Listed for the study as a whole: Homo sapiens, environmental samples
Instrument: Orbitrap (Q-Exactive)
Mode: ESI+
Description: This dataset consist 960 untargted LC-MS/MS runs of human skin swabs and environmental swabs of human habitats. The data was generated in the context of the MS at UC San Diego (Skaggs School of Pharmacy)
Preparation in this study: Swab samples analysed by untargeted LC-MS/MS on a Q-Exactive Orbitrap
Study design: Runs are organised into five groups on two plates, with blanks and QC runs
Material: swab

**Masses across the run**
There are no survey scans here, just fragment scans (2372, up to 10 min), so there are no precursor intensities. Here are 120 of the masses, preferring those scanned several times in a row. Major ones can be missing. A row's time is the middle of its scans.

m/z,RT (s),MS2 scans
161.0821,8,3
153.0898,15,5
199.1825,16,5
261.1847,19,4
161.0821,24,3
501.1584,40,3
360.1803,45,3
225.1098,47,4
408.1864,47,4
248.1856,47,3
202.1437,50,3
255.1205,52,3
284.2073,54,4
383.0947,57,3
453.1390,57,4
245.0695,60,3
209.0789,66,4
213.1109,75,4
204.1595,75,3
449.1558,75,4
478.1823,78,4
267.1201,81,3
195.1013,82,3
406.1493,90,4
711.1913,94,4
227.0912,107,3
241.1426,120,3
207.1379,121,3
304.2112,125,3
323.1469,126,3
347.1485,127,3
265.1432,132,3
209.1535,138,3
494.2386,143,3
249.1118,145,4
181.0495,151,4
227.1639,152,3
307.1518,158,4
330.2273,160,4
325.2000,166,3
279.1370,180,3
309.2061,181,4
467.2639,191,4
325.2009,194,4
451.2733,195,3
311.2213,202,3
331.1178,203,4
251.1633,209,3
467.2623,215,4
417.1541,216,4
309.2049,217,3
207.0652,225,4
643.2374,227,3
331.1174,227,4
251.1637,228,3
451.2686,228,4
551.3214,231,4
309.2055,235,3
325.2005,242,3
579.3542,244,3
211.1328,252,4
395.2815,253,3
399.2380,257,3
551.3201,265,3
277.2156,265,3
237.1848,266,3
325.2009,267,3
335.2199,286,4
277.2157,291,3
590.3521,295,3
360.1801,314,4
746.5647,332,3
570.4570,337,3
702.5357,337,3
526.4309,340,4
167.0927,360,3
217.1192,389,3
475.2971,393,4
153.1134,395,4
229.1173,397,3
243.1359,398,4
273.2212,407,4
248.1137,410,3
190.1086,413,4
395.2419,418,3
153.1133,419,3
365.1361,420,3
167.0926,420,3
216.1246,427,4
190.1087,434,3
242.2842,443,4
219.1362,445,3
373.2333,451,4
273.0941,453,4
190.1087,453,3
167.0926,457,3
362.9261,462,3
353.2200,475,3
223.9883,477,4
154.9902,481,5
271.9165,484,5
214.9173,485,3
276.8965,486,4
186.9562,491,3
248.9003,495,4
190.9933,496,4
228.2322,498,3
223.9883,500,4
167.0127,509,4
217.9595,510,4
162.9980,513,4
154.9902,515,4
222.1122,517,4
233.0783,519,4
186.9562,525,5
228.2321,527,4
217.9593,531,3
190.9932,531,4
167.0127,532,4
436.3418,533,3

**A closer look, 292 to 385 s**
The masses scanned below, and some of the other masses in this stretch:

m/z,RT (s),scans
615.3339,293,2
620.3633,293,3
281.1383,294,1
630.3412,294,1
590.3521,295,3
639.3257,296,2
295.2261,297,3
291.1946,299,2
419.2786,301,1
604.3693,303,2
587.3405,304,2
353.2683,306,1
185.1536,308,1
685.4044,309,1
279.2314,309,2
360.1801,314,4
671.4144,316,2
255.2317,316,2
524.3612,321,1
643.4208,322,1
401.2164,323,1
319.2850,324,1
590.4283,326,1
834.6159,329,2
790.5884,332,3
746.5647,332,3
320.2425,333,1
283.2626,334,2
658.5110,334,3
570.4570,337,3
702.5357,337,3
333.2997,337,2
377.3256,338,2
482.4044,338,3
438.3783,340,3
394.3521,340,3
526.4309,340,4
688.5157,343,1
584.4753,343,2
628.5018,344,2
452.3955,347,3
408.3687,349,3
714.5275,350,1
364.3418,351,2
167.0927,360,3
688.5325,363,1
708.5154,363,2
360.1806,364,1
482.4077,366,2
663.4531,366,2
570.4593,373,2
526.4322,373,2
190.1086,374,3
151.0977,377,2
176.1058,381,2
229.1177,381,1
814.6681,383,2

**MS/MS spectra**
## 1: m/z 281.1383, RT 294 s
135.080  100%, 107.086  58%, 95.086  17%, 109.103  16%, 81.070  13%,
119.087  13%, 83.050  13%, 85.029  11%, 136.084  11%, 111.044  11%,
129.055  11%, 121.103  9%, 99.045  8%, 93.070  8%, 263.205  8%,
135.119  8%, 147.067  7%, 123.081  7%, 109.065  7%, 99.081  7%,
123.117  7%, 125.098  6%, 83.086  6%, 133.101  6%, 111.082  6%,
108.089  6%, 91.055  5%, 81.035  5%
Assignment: The ion is C15H21O5+. Confidence 0.99.
Peak formulas, by exact mass: 81.070 = C6H9+; 83.050 = C5H7O+; 83.086 = C6H11+; 85.029 = C4H5O2+; 91.055 = C7H7+; 93.070 = C7H9+; 95.086 = C7H11+; 99.081 = C6H11O+; 107.086 = C8H11+; 109.065 = C7H9O+; 111.044 = C6H7O2+; 123.117 = C9H15+; 129.055 = C6H9O3+

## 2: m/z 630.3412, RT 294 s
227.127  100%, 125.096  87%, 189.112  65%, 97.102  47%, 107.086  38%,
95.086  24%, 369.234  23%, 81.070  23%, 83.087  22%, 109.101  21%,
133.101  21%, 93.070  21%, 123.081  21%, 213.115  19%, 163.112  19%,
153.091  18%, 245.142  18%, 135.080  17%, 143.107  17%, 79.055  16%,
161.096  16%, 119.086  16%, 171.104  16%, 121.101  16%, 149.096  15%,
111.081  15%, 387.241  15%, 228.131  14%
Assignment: Low-mass fragments fit 143.107 C8H15O2+, 119.086 C9H11+, 111.081 C7H11O+, 109.101 C8H13+, 107.086 C8H11+, 97.102 C7H13+, 95.086 C7H11+, 93.070 C7H9+, 81.070 C6H9+, 79.055 C6H7+. Candidate ion formulas, none certain: C38H48NO7+ 0.29. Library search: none.

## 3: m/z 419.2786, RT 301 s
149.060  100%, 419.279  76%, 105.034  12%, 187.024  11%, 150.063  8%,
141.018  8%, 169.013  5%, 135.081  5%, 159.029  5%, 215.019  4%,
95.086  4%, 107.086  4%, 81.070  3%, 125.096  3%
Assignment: The ion is best explained as C25H39O5+.
Peak formulas, by exact mass: 105.034 = C7H5O+; 141.018 = C6H5O4+; 149.060 = C9H9O2+; 159.029 = C6H7O5+; 169.013 = C7H5O5+; 419.279 = precursor

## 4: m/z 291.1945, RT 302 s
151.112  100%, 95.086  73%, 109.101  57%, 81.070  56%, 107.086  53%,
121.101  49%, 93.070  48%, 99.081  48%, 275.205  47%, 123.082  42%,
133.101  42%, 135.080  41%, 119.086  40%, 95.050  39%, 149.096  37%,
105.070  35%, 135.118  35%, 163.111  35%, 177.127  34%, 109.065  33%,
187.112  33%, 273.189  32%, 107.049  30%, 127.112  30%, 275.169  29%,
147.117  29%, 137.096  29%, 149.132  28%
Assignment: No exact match. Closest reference: a known compound, CC1=C(CCC(C)CC(=O)O)C2(C)CCCC(C)(C)C2C(=O)C1 ([M+H]+ 321.2424), shifted by -30.0470 (-C2H6). That gives C18H26O3 ([M+H]+). Treat the relationship as a lead only.
Peak formulas, by exact mass: 81.070 = C6H9+; 93.070 = C7H9+; 95.086 = C7H11+; 105.070 = C8H9+; 107.049 = C7H7O+; 107.086 = C8H11+; 109.065 = C7H9O+; 109.101 = C8H13+; 119.086 = C9H11+; 137.096 = C9H13O+; 147.117 = C11H15+; 149.132 = C11H17+; 151.112 = C10H15O+; 163.111 = C11H15O+; 177.127 = C12H17O+

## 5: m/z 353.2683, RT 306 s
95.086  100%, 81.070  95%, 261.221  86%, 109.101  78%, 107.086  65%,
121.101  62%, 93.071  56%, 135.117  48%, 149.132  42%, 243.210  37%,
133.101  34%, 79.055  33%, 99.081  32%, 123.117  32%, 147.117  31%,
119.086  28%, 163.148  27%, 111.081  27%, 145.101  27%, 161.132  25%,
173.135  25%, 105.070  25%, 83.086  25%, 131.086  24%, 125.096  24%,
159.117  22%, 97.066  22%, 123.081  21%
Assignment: C21H37O4+; most likely C21H36O4 as [M+H]+. No structure assigned. Confidence 1.00.
Peak formulas, by exact mass: 79.055 = C6H7+; 81.070 = C6H9+; 83.086 = C6H11+; 95.086 = C7H11+; 99.081 = C6H11O+; 105.070 = C8H9+; 107.086 = C8H11+; 109.101 = C8H13+; 111.081 = C7H11O+; 119.086 = C9H11+; 123.117 = C9H15+; 131.086 = C10H11+; 135.117 = C10H15+; 145.101 = C11H13+; 147.117 = C11H15+; 149.132 = C11H17+; 159.117 = C12H15+; 161.132 = C12H17+; 163.148 = C12H19+; 243.210 = C18H27+; 261.221 = C18H29O+ (loss of C3H8O3)

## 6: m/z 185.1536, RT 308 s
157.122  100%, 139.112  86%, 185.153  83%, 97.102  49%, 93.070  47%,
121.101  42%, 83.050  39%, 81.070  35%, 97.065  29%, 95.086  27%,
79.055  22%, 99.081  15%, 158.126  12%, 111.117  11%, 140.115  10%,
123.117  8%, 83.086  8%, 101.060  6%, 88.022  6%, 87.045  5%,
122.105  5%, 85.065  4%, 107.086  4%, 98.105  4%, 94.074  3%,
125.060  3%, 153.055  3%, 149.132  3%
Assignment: The ion is C11H21O2+. Confidence 0.99.
Peak formulas, by exact mass: 79.055 = C6H7+; 81.070 = C6H9+; 83.050 = C5H7O+; 83.086 = C6H11+; 85.065 = C5H9O+; 87.045 = C4H7O2+ (loss of C7H14); 93.070 = C7H9+; 95.086 = C7H11+ (loss of C4H10O2); 97.065 = C6H9O+ (loss of C5H12O); 97.102 = C7H13+ (loss of C4H8O2); 99.081 = C6H11O+ (loss of C5H10O); 101.060 = C5H9O2+ (loss of C6H12); 107.086 = C8H11+; 111.117 = C8H15+ (loss of C3H6O2); 123.117 = C9H15+ (loss of C2H6O2); 139.112 = C9H15O+ (loss of C2H6O); 157.122 = C9H17O2+ (loss of C2H4); 185.153 = precursor

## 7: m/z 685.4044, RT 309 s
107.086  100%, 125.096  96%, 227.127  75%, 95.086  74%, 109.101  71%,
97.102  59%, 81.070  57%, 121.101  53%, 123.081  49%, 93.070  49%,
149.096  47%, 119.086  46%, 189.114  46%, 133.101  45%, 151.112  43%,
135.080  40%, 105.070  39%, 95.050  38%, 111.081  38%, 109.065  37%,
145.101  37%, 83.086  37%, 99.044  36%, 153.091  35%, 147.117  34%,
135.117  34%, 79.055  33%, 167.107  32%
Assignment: Low-mass fragments fit 151.112 C10H15O+, 147.117 C11H15+, 145.101 C11H13+, 135.117 C10H15+, 119.086 C9H11+, 111.081 C7H11O+, 109.101 C8H13+, 109.065 C7H9O+, 107.086 C8H11+, 105.070 C8H9+, 99.044 C5H7O2+, 97.102 C7H13+, 95.086 C7H11+, 95.050 C6H7O+, 93.070 C7H9+, 83.086 C6H11+, 81.070 C6H9+, 79.055 C6H7+. Formula: undetermined. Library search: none.

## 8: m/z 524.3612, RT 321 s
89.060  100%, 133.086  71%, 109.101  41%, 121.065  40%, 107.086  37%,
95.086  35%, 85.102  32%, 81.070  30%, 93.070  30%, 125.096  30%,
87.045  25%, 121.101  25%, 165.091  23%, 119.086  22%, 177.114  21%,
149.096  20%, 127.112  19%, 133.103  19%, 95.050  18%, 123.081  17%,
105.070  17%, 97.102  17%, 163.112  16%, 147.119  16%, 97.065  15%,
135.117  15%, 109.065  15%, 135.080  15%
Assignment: Low-mass fragments fit 163.112 C11H15O+, 135.117 C10H15+, 127.112 C8H15O+, 121.065 C8H9O+, 119.086 C9H11+, 109.101 C8H13+, 109.065 C7H9O+, 107.086 C8H11+, 105.070 C8H9+, 97.102 C7H13+, 97.065 C6H9O+, 95.086 C7H11+, 95.050 C6H7O+, 93.070 C7H9+, 89.060 C4H9O2+, 87.045 C4H7O2+, 85.102 C6H13+, 81.070 C6H9+. Possible markers: 89.060 (polyethylene glycol unit). Candidate ion formulas, none certain: C26H54NO7S+ 0.36. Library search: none.

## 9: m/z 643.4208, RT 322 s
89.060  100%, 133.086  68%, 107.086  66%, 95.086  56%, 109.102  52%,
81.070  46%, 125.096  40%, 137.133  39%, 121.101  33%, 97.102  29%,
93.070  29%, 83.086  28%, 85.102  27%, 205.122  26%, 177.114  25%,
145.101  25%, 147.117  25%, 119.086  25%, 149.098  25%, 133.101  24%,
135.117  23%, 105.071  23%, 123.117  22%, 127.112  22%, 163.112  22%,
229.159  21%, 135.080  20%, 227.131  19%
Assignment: Ion C38H59O8+; neutral C38H58O8, RDBE 10; structure open.
Peak formulas, by exact mass: 81.070 = C6H9+; 83.086 = C6H11+; 85.102 = C6H13+; 93.070 = C7H9+; 95.086 = C7H11+; 97.102 = C7H13+; 107.086 = C8H11+; 109.102 = C8H13+; 119.086 = C9H11+; 123.117 = C9H15+; 127.112 = C8H15O+; 135.117 = C10H15+; 137.133 = C10H17+; 145.101 = C11H13+; 147.117 = C11H15+; 163.112 = C11H15O+; 205.122 = C13H17O2+; 229.159 = C16H21O+

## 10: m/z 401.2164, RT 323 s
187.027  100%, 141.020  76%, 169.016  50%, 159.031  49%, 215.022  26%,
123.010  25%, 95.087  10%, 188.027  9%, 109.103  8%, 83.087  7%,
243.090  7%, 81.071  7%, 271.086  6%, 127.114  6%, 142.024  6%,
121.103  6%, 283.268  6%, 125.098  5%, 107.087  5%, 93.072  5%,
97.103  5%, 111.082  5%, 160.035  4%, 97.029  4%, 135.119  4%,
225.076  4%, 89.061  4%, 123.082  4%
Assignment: The ion is C20H33O8+. This ion alone may not settle the call. Some main peaks are unassigned, so the spectrum may be mixed.

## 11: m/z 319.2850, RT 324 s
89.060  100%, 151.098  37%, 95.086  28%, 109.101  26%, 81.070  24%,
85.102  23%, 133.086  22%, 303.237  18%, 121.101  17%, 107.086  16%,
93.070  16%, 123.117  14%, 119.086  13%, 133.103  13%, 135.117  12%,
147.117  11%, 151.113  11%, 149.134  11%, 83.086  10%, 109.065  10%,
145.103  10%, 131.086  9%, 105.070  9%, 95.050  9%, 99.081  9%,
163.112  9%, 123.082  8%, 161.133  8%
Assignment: C18H39O4+; most likely C18H38O4 as [M+H]+. No structure assigned. Confidence 0.93.
Peak formulas, by exact mass: 81.070 = C6H9+; 83.086 = C6H11+; 85.102 = C6H13+; 93.070 = C7H9+; 95.050 = C6H7O+; 95.086 = C7H11+; 99.081 = C6H11O+; 105.070 = C8H9+; 107.086 = C8H11+; 109.065 = C7H9O+; 109.101 = C8H13+; 119.086 = C9H11+; 123.117 = C9H15+; 135.117 = C10H15+; 147.117 = C11H15+; 161.133 = C12H17+
Structure candidates for C18H38O4 [M+H]+, most likely first: 20% Triethylene Glycol Monododecyl Ether, CCCCCCCCCCCCOCCOCCOCCO; 80% something else

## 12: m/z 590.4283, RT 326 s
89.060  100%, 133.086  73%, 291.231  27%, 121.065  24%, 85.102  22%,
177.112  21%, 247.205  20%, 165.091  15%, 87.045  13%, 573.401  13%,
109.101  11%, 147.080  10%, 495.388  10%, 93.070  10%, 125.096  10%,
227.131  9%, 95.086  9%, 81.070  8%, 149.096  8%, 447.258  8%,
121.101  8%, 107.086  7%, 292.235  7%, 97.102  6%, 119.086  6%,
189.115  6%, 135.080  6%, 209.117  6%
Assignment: Level 3: related to the [M+NH4]+ ion of Nonoxynol-9, CCCCCCCCCc1ccc(OCCOCCOCCOCCOCCOCCOCCOCCOCCO)cc1, with -C2H4O (-44.0262 Da). Likely C31H56O9, observed as [M+NH4]+. The scaffold is a hypothesis.
Peak formulas, by exact mass: 85.102 = C6H13+; 87.045 = C4H7O2+; 93.070 = C7H9+; 119.086 = C9H11+; 121.065 = C8H9O+; 147.080 = C10H11O+; 165.091 = C10H13O2+; 209.117 = C12H17O3+; 247.205 = C17H27O+; 291.231 = C19H31O2+; 447.258 = C22H39O9+; 573.401 = C31H57O9+ (loss of NH3)

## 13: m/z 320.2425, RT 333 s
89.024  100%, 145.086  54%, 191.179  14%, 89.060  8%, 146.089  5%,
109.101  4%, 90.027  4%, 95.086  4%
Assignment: [M+NH4]+ of C16H30O5; best candidate, uncertain: dibutyl 2-butoxybutanedioate, CCCCOC(=O)CC(OCCCC)C(=O)OCCCC. Confidence 0.51.
Peak formulas, by exact mass: 89.024 = C3H5O3+; 89.060 = C4H9O2+; 95.086 = C7H11+; 109.101 = C8H13+; 145.086 = C7H13O3+; 191.179 = C14H23+
Structure candidates for C16H30O5 [M+NH4]+, most likely first: 51% dibutyl 2-butoxybutanedioate, CCCCOC(=O)CC(OCCCC)C(=O)OCCCC; 15% bis(2-methylpropyl) 2-(2-methylpropoxy)butanedioate, CC(C)COC(=O)CC(OCC(C)C)C(=O)OCC(C)C; 4% bis(2-methylpropyl) 2-butoxybutanedioate, CCCCOC(CC(=O)OCC(C)C)C(=O)OCC(C)C; 30% something else

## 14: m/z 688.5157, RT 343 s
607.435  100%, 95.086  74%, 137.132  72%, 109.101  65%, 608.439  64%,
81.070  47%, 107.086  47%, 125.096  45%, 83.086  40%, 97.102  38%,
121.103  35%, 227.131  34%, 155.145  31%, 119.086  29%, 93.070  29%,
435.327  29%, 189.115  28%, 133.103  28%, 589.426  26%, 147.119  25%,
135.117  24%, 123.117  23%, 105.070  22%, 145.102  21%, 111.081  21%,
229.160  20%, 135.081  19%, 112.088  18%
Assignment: Low-mass fragments fit 145.102 C11H13+, 137.132 C10H17+, 135.117 C10H15+, 123.117 C9H15+, 119.086 C9H11+, 111.081 C7H11O+, 109.101 C8H13+, 107.086 C8H11+, 105.070 C8H9+, 97.102 C7H13+, 95.086 C7H11+, 93.070 C7H9+, 83.086 C6H11+, 81.070 C6H9+. Formula: undetermined. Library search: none.

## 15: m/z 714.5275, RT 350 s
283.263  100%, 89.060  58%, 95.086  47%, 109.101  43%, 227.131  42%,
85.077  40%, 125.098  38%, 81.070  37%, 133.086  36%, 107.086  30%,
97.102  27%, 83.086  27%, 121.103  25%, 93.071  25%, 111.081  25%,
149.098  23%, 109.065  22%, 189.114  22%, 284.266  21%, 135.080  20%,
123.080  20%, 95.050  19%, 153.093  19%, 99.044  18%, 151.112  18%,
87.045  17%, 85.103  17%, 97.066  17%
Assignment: Low-mass fragments fit 111.081 C7H11O+, 109.101 C8H13+, 109.065 C7H9O+, 107.086 C8H11+, 99.044 C5H7O2+, 97.102 C7H13+, 95.086 C7H11+, 95.050 C6H7O+, 89.060 C4H9O2+, 87.045 C4H7O2+, 85.077 C4H9N2+, 83.086 C6H11+, 81.070 C6H9+. Possible markers: 89.060 (polyethylene glycol unit). Formula: undetermined. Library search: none.

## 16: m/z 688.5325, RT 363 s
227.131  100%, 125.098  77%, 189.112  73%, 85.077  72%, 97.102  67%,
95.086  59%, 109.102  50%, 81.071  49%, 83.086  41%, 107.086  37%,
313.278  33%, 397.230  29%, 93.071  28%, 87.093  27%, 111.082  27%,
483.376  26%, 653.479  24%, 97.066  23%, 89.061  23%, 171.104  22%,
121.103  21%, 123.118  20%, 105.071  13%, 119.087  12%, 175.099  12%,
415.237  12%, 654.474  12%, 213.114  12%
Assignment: Low-mass fragments fit 109.102 C8H13+, 107.086 C8H11+, 97.102 C7H13+, 95.086 C7H11+, 85.077 C4H9N2+, 83.086 C6H11+. Formula: undetermined. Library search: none.

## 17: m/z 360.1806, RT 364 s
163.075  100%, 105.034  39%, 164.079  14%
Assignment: The ion is C20H26NO5+. This ion alone may not settle the call. Confidence 0.94.
Peak formulas, by exact mass: 105.034 = C7H5O+; 163.075 = C10H11O2+

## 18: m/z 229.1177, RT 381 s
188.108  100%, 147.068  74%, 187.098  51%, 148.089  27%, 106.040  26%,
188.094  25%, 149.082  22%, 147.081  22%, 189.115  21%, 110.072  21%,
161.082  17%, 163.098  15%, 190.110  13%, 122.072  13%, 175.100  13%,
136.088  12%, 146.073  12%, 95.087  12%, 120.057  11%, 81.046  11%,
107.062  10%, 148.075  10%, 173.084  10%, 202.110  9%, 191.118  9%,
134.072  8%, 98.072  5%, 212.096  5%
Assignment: Low-mass fragments fit 161.082 C8H9N4+, 149.082 C7H9N4+, 110.072 C5H8N3+. Possible markers: 110.072 (histidine immonium). Formula: undetermined. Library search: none.

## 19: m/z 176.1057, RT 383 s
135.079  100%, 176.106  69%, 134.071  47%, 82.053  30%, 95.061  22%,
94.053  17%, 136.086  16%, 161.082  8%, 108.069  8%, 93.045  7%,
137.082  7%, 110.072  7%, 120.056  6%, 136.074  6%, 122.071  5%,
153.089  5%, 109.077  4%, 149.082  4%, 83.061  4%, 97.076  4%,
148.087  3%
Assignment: Low-mass fragments fit 161.082 C8H9N4+, 137.082 C6H9N4+, 136.086 C7H10N3+, 134.071 C7H8N3+, 122.071 C6H8N3+, 120.056 C6H6N3+. Formula: undetermined. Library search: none.

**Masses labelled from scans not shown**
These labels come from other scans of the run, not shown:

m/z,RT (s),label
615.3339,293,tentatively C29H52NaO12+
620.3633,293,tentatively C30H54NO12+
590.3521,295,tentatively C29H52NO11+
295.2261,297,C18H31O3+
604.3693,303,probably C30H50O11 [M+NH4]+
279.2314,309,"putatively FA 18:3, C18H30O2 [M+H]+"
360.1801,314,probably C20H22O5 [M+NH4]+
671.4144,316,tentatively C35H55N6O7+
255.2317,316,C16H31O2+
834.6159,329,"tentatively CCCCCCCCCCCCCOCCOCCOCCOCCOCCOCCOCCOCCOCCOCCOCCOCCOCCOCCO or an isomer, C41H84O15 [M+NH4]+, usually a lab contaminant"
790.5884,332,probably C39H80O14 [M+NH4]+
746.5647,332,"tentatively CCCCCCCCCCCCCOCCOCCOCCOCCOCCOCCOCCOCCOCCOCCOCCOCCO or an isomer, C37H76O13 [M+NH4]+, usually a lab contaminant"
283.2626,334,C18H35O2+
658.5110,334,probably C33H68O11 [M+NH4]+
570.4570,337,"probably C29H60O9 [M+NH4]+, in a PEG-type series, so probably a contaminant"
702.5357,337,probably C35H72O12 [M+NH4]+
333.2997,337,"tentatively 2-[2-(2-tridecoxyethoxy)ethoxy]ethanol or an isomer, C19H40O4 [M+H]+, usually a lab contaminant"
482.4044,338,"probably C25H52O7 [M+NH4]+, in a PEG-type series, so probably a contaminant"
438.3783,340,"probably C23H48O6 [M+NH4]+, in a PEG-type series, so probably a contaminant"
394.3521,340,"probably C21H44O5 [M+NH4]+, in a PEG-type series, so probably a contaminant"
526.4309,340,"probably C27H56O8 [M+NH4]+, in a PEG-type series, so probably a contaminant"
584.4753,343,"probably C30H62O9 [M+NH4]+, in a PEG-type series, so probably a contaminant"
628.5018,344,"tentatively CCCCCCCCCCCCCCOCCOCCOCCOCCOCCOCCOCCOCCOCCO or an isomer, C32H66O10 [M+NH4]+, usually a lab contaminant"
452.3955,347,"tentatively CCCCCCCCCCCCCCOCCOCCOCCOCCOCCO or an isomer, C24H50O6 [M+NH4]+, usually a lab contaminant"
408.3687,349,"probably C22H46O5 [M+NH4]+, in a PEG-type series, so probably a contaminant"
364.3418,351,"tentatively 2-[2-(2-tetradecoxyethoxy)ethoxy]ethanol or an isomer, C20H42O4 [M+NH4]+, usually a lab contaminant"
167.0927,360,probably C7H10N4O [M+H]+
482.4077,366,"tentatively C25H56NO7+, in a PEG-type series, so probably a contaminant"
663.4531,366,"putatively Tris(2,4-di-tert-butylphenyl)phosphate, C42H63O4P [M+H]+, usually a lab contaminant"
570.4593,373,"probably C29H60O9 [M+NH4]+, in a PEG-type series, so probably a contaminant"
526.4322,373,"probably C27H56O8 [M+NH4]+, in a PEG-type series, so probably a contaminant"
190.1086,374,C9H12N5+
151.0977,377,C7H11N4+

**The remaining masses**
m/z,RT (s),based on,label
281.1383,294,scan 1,C15H21O5+
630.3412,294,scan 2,unassigned
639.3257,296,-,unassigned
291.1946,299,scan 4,probably C18H26O3 [M+H]+
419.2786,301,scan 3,C25H39O5+
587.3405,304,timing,probably [M+H]+ of the molecule that gives 604.3693 (C30H50O11)
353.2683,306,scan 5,probably C21H36O4 [M+H]+
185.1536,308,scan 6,C11H21O2+
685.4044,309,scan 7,unassigned
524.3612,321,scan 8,unassigned
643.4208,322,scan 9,C38H59O8+
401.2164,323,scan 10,probably C20H33O8+ (the spectrum may be mixed)
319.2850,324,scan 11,probably C18H38O4 [M+H]+
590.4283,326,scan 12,probably C31H56O9 [M+NH4]+
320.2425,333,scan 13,"tentatively dibutyl 2-butoxybutanedioate, C16H30O5 [M+NH4]+, usually a lab contaminant"
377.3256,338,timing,"probably [M+H]+ of the molecule that gives 394.3521 (C21H44O5), in a PEG-type series, so probably a contaminant"
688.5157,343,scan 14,unassigned
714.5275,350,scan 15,unassigned
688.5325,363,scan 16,unassigned
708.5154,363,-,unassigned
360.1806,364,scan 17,probably C20H26NO5+
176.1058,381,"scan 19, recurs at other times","unassigned (perhaps background, or a peak's tail)"
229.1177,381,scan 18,unassigned
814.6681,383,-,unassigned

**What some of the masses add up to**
- At 303 s, 2 masses probably come from one molecule, C30H50O11: 604.3693 [M+NH4]+ and 587.3405 [M+H]+.
- At 340 s, 2 masses probably come from one molecule, C21H44O5, in a PEG-type series, so probably a contaminant: 394.3521 [M+NH4]+ and 377.3256 [M+H]+.